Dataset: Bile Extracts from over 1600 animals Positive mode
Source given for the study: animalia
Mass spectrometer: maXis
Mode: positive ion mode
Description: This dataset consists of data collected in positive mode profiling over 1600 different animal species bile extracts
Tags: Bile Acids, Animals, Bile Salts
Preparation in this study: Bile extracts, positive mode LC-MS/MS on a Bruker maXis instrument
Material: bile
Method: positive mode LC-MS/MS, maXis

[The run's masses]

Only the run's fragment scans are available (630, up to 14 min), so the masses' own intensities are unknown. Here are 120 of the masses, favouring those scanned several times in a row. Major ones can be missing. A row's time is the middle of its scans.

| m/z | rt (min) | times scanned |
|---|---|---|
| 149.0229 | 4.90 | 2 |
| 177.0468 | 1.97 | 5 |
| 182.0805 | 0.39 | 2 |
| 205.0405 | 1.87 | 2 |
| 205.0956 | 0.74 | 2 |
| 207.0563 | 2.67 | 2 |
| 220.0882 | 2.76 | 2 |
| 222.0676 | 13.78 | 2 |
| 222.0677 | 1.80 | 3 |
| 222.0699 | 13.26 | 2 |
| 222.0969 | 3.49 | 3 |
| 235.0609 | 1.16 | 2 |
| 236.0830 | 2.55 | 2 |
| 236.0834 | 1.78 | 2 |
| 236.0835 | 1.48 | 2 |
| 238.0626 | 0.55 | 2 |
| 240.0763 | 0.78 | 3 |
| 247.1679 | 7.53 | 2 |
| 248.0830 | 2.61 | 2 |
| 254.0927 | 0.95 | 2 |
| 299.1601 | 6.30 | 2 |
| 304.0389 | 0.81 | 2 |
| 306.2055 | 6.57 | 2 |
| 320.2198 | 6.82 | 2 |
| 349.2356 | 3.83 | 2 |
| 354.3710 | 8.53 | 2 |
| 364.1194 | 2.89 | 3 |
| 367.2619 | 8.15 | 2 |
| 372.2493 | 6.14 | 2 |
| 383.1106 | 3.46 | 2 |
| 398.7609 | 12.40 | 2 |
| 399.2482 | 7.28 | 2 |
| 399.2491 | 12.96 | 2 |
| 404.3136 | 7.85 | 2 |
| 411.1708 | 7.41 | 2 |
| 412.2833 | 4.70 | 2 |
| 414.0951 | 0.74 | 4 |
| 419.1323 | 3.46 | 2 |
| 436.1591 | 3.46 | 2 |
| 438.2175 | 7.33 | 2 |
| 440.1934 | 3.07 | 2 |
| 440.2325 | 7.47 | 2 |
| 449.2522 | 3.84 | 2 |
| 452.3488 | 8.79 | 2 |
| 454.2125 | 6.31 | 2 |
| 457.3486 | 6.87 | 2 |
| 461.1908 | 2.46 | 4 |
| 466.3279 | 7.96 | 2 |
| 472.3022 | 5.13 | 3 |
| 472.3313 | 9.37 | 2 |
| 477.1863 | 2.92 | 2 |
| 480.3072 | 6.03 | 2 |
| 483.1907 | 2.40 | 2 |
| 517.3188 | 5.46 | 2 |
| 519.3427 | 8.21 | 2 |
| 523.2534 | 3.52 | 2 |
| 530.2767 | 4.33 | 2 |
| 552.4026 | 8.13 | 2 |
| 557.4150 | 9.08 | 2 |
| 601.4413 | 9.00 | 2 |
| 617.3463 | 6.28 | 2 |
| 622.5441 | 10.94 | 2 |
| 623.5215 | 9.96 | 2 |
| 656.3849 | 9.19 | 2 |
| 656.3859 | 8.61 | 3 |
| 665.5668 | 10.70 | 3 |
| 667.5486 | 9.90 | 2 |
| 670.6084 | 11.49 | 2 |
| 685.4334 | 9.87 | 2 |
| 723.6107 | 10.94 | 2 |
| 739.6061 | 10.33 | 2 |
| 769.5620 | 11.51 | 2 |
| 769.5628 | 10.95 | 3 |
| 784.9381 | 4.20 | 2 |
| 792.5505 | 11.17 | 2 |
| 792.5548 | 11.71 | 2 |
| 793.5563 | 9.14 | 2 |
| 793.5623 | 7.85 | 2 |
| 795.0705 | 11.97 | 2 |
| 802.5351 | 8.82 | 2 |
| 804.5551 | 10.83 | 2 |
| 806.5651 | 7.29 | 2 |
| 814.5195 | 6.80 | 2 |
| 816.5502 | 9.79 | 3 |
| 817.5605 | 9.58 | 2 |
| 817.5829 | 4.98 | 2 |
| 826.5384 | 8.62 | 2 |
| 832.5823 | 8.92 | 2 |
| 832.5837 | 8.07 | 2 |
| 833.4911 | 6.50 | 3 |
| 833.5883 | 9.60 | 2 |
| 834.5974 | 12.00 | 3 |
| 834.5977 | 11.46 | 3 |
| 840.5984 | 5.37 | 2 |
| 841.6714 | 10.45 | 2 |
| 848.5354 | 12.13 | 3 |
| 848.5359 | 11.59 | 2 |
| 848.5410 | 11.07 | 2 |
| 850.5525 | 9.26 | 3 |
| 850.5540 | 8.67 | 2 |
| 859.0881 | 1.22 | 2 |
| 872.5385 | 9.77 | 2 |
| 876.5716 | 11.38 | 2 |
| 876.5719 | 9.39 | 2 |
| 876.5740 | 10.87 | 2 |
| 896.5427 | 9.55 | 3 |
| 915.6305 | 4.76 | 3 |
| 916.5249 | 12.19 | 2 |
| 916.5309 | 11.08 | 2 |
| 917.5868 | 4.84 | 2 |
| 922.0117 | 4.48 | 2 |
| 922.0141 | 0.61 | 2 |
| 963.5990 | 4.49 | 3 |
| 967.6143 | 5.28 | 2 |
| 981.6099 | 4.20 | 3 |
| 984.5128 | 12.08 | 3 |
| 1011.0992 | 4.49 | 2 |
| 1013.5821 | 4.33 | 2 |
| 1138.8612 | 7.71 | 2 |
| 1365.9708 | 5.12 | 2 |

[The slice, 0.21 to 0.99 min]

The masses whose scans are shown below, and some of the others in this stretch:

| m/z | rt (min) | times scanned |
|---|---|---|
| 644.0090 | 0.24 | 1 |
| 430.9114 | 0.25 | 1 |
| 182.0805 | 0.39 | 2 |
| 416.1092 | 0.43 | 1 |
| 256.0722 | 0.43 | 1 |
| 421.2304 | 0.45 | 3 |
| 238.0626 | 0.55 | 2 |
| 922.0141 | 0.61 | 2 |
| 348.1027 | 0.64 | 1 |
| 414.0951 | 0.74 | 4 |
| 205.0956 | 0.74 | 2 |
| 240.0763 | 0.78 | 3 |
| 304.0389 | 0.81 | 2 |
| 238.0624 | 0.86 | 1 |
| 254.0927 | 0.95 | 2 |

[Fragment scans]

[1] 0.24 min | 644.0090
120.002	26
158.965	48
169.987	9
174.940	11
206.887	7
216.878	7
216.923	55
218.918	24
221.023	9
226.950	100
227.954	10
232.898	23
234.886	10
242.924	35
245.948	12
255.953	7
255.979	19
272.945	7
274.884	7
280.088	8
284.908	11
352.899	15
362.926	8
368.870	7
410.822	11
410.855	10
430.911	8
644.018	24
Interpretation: Reads as inorganic or metal-containing ion. A better scan would help confirm this.

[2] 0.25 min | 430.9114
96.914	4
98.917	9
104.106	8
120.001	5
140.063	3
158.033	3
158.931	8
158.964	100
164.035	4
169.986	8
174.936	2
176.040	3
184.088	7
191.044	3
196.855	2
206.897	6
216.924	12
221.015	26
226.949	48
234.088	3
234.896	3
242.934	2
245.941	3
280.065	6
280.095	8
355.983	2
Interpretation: Reads as salt cluster ion. A better scan would help confirm this.

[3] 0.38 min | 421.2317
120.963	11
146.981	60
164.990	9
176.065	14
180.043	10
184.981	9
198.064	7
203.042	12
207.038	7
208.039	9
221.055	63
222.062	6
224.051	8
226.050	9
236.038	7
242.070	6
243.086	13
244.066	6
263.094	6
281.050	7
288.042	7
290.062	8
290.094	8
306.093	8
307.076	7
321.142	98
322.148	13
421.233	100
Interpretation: Tentatively Tri(butoxyethyl)phosphate, CCCCOCCOP(=O)(OCCOCCCC)OCCOCCCC (C18H39O7P, [M+Na]+). Class: Organic phosphoric acids and derivatives.
Chance of each structure for C18H39O7P [M+Na]+:
  Tri(butoxyethyl)phosphate, CCCCOCCOP(=O)(OCCOCCCC)OCCOCCCC 67%
  something else 33%
Peak formulas, by exact mass:
  421.233 C18H39NaO7P+ (precursor)
  321.142 C12H27NaO6P+
  221.055 C6H15NaO5P+
  207.038 C5H13NaO5P+
  184.981 CH7NaO7P+
  146.981 C2H5NaO4P+

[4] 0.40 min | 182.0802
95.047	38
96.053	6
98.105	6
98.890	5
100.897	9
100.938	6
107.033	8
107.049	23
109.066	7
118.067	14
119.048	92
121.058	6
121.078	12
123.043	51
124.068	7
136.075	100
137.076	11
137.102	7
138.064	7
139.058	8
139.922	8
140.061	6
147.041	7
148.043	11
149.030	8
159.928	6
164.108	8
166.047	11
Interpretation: Ion C9H12NO3+, likely [M+H]+ of C9H11NO3; structure open. A better scan would help confirm this.
Chance of each structure for C9H11NO3 [M+H]+:
  Tyrosine, NC(Cc1ccc(O)cc1)C(=O)O 25%
  o-Tyrosine, NC(Cc1ccccc1O)C(=O)O 6%
  3-Hydroxyphenylalanine, NC(Cc1cccc(O)c1)C(=O)O 3%
  something else 66%
Peak formulas, by exact mass:
  136.075 C8H10NO+
  123.043 C7H7O2+
  119.048 C8H7O+
  107.049 C7H7O+

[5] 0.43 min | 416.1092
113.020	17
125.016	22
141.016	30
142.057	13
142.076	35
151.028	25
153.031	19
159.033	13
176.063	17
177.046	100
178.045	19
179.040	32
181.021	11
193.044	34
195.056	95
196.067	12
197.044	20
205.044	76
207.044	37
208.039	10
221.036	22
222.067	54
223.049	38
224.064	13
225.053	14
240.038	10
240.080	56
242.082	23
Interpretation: Ion formula probably C18H23ClNO8+.
Chance of each structure for C18H22ClNO8 [M+H]+:
  NC1(c2ccccc2Cl)CCCC(OC2OC(C(=O)O)C(O)C(O)C2O)C1=O (in silico) 9%
  CC1CN(C(=O)OC2OC(C(=O)O)C(O)C(O)C2O)CCc2ccc(Cl)cc21 6%
  something else 85%
Peak formulas, by exact mass:
  240.080 C12H15ClNO2+
  222.067 C12H13ClNO+
  197.044 C9H9O5+
  195.056 C11H12ClO+
  177.046 C11H10Cl+
  153.031 C5H10ClO3+
  125.016 C7H6Cl+

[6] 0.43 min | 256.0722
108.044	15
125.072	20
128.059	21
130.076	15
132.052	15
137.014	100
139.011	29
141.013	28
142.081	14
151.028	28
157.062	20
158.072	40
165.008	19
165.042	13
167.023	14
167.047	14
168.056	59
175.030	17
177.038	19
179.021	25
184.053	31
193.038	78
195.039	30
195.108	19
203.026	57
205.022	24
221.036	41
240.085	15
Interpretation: Precursor loses H2O + NH3 to 221.036. No confident formula. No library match.

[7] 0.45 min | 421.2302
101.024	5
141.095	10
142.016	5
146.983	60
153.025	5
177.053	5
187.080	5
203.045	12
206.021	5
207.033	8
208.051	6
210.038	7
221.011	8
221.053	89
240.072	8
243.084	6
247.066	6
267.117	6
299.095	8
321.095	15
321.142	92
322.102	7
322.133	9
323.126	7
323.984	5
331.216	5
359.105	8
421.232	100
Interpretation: Tentatively Tri(butoxyethyl)phosphate, CCCCOCCOP(=O)(OCCOCCCC)OCCOCCCC (C18H39O7P, [M+Na]+). Class: Organic phosphoric acids and derivatives.
Chance of each structure for C18H39O7P [M+Na]+:
  Tri(butoxyethyl)phosphate, CCCCOCCOP(=O)(OCCOCCCC)OCCOCCCC 62%
  something else 38%
Peak formulas, by exact mass:
  421.232 C18H39NaO7P+ (precursor)
  321.142 C12H27NaO6P+
  146.983 C4H4O4P+
  101.024 C4H5O3+

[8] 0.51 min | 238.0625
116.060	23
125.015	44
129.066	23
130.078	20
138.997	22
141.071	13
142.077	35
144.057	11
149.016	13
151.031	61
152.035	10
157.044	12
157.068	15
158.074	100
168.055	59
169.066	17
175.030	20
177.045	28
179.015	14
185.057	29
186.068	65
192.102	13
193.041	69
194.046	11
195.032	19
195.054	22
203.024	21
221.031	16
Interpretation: Ion formula probably C12H13ClNO2+. This spectrum alone may not be enough to confirm it.

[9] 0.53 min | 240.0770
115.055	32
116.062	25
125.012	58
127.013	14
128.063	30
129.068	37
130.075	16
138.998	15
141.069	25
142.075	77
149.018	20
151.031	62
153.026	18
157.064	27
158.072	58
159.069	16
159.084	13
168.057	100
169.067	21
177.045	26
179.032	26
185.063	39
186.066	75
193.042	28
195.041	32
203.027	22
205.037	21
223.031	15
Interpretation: Ion formula C12H15ClNO2+; adduct and structure open. A better scan would help confirm this.

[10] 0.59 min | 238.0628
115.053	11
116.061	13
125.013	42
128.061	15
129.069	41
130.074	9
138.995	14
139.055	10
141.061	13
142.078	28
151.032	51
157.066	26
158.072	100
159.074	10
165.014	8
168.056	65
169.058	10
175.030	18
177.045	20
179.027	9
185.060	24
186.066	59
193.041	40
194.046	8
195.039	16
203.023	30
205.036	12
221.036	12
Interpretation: Ion formula probably C12H13ClNO2+. This spectrum alone may not be enough to confirm it.
Chance of each structure for C12H12ClNO2 [M+H]+:
  4-amino-4-(2-chlorophenyl)cyclohexane-1,3-dione, NC1(c2ccccc2Cl)CCC(=O)CC1=O 12%
  something else 88%
Peak formulas, by exact mass:
  221.036 C12H10ClO2+
  193.041 C11H10ClO+
  177.045 C11H10Cl+
  175.030 C11H8Cl+
  168.056 C9H11ClN+
  139.055 C11H7+
  138.995 C7H4ClO+
  129.069 C10H9+
  115.053 C9H7+

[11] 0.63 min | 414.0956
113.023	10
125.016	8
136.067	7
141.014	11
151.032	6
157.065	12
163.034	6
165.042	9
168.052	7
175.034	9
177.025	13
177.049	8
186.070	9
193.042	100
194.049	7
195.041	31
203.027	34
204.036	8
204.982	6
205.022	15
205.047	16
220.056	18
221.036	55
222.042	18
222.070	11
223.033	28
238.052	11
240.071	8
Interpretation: Fragments with one fitting formula: 113.023 C5H5O3+. Ranked ion formulas (unconfirmed): C16H20N3O8S+ 0.40. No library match.

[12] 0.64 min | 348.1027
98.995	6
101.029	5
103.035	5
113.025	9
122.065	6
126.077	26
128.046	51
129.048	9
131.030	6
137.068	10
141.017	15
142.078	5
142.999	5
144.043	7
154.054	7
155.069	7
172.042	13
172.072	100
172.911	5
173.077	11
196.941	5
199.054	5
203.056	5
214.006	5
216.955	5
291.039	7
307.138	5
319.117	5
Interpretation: [M+H]+ of C12H17N3O9; probably Cc1ncc([N+](=O)[O-])n1CCOC1OC(C(=O)O)C(O)C(O)C1O or a near isomer. Class: Organooxygen compounds.
Peak formulas, by exact mass:
  199.054 C4H11N2O7+
  172.072 C6H10N3O3+
  155.069 C8H11O3+
  141.017 C6H5O4+

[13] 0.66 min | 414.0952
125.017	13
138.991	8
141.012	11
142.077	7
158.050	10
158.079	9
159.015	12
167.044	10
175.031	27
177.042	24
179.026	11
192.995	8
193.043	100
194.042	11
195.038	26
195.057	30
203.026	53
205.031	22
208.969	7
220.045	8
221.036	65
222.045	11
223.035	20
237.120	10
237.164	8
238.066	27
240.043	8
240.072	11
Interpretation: Precursor loses C6H8O6 to 238.066. Ranked ion formulas (unconfirmed): C16H20N3O8S+ 0.47. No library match.

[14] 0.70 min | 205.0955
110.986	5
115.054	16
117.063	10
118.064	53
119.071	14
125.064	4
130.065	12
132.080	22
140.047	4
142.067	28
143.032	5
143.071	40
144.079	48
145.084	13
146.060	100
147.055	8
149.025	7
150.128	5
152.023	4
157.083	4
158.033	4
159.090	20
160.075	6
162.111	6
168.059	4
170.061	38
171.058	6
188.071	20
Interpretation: [M+H]+ of C11H12N2O2, probably Tryptophan, NC(Cc1c[nH]c2ccccc12)C(=O)O. Class: Indoles and derivatives.
Chance of each structure for C11H12N2O2 [M+H]+:
  Tryptophan, NC(Cc1c[nH]c2ccccc12)C(=O)O 70%
  something else 30%
Peak formulas, by exact mass:
  188.071 C11H10NO2+
  170.061 C11H8NO+
  160.075 C10H10NO+
  159.090 C10H11N2+ tryptophan immonium
  147.055 C8H7N2O+
  146.060 C9H8NO+
  144.079 C10H10N+
  132.080 C9H10N+
  130.065 C9H8N+ indolylmethyl (quinolinium)
  118.064 C8H8N+
  115.054 C9H7+

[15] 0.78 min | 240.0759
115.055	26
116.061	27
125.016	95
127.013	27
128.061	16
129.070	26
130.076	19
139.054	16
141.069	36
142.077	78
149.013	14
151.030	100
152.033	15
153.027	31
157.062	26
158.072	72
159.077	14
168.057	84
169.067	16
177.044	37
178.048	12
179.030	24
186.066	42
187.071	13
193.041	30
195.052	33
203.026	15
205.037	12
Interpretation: Precursor loses C3H9NO2 to 149.013. Fragments with one fitting formula: 141.069 C11H9+, 129.070 C10H9+, 115.055 C9H7+. No confident formula. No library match.

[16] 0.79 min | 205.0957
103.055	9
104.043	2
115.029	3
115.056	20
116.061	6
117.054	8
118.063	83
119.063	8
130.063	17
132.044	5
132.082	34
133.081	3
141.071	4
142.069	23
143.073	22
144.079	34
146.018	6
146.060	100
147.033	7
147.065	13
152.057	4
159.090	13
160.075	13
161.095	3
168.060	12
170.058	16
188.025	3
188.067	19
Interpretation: Ion formula probably C11H13N2O2+. A better scan would help confirm this.

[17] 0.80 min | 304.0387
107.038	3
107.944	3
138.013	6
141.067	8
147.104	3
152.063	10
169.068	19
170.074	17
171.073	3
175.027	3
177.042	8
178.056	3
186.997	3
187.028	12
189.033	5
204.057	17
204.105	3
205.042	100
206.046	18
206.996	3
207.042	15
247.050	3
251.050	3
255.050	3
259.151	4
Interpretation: Probably not a sample metabolite as such: calcium adduct ion, CaC17H12O3+.

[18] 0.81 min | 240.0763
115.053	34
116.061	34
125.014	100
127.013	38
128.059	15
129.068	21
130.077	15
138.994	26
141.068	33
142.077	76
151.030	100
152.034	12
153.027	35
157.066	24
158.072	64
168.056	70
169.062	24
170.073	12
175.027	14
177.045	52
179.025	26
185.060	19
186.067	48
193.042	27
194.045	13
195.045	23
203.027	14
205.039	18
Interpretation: Precursor loses H2O + NH3 to 205.039. Ranked ion formulas (unconfirmed): C12H15ClNO2+ 0.21. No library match.

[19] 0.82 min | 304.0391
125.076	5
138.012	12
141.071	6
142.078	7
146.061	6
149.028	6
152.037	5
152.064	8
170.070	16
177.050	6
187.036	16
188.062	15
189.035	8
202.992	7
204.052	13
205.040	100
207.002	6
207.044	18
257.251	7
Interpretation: Probably not a sample metabolite as such: calcium adduct ion, CaC17H12O3+.

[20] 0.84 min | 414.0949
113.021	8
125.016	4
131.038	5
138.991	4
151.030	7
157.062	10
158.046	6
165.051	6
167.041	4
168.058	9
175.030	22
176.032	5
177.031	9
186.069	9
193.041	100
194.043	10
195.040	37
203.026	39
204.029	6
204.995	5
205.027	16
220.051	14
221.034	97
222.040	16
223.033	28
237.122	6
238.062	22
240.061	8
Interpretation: Precursor loses C6H8O6 to 238.062. Ranked ion formulas (unconfirmed): C16H20N3O8S+ 0.46. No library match.

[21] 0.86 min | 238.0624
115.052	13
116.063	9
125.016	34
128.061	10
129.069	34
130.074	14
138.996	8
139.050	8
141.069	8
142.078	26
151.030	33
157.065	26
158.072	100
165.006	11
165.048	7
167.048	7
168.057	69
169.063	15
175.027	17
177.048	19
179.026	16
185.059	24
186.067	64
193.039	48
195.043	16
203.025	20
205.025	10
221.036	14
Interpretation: Ion formula probably C12H13ClNO2+. This spectrum alone may not be enough to confirm it.

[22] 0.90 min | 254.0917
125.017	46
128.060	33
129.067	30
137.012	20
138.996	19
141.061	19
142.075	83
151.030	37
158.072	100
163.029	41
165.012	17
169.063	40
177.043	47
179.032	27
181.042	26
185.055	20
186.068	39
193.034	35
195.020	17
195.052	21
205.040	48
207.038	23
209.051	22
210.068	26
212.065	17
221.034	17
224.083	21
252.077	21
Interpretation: Ion formula probably C13H17ClNO2+. A better scan would help confirm this. Much of the strong signal is not assigned to this ion.

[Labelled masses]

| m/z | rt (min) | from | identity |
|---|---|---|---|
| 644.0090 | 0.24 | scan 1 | probably an inorganic or metal-containing ion |
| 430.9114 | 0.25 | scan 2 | probably a salt cluster ion |
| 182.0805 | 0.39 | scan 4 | probably C9H11NO3 [M+H]+ |
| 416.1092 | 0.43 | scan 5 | tentatively C18H23ClNO8+ |
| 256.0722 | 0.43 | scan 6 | not assigned |
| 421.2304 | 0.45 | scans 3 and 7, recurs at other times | tentatively Tri(butoxyethyl)phosphate, C18H39O7P [M+Na]+, usually a lab contaminant (perhaps background, or a peak's tail) |
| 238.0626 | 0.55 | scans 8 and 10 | tentatively C12H13ClNO2+ |
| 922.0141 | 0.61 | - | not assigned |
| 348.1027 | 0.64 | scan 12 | likely Cc1ncc([N+](=O)[O-])n1CCOC1OC(C(=O)O)C(O)C(O)C1O or an isomer, C12H17N3O9 [M+H]+ |
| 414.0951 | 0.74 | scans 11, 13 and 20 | not assigned |
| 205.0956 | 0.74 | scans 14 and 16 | likely Tryptophan, C11H12N2O2 [M+H]+ |
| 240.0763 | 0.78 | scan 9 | probably C12H15ClNO2+ |
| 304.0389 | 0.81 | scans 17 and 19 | probably a calcium adduct ion |
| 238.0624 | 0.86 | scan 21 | tentatively C12H13ClNO2+ |
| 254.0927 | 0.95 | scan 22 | tentatively C13H17ClNO2+ (the spectrum may be mixed) |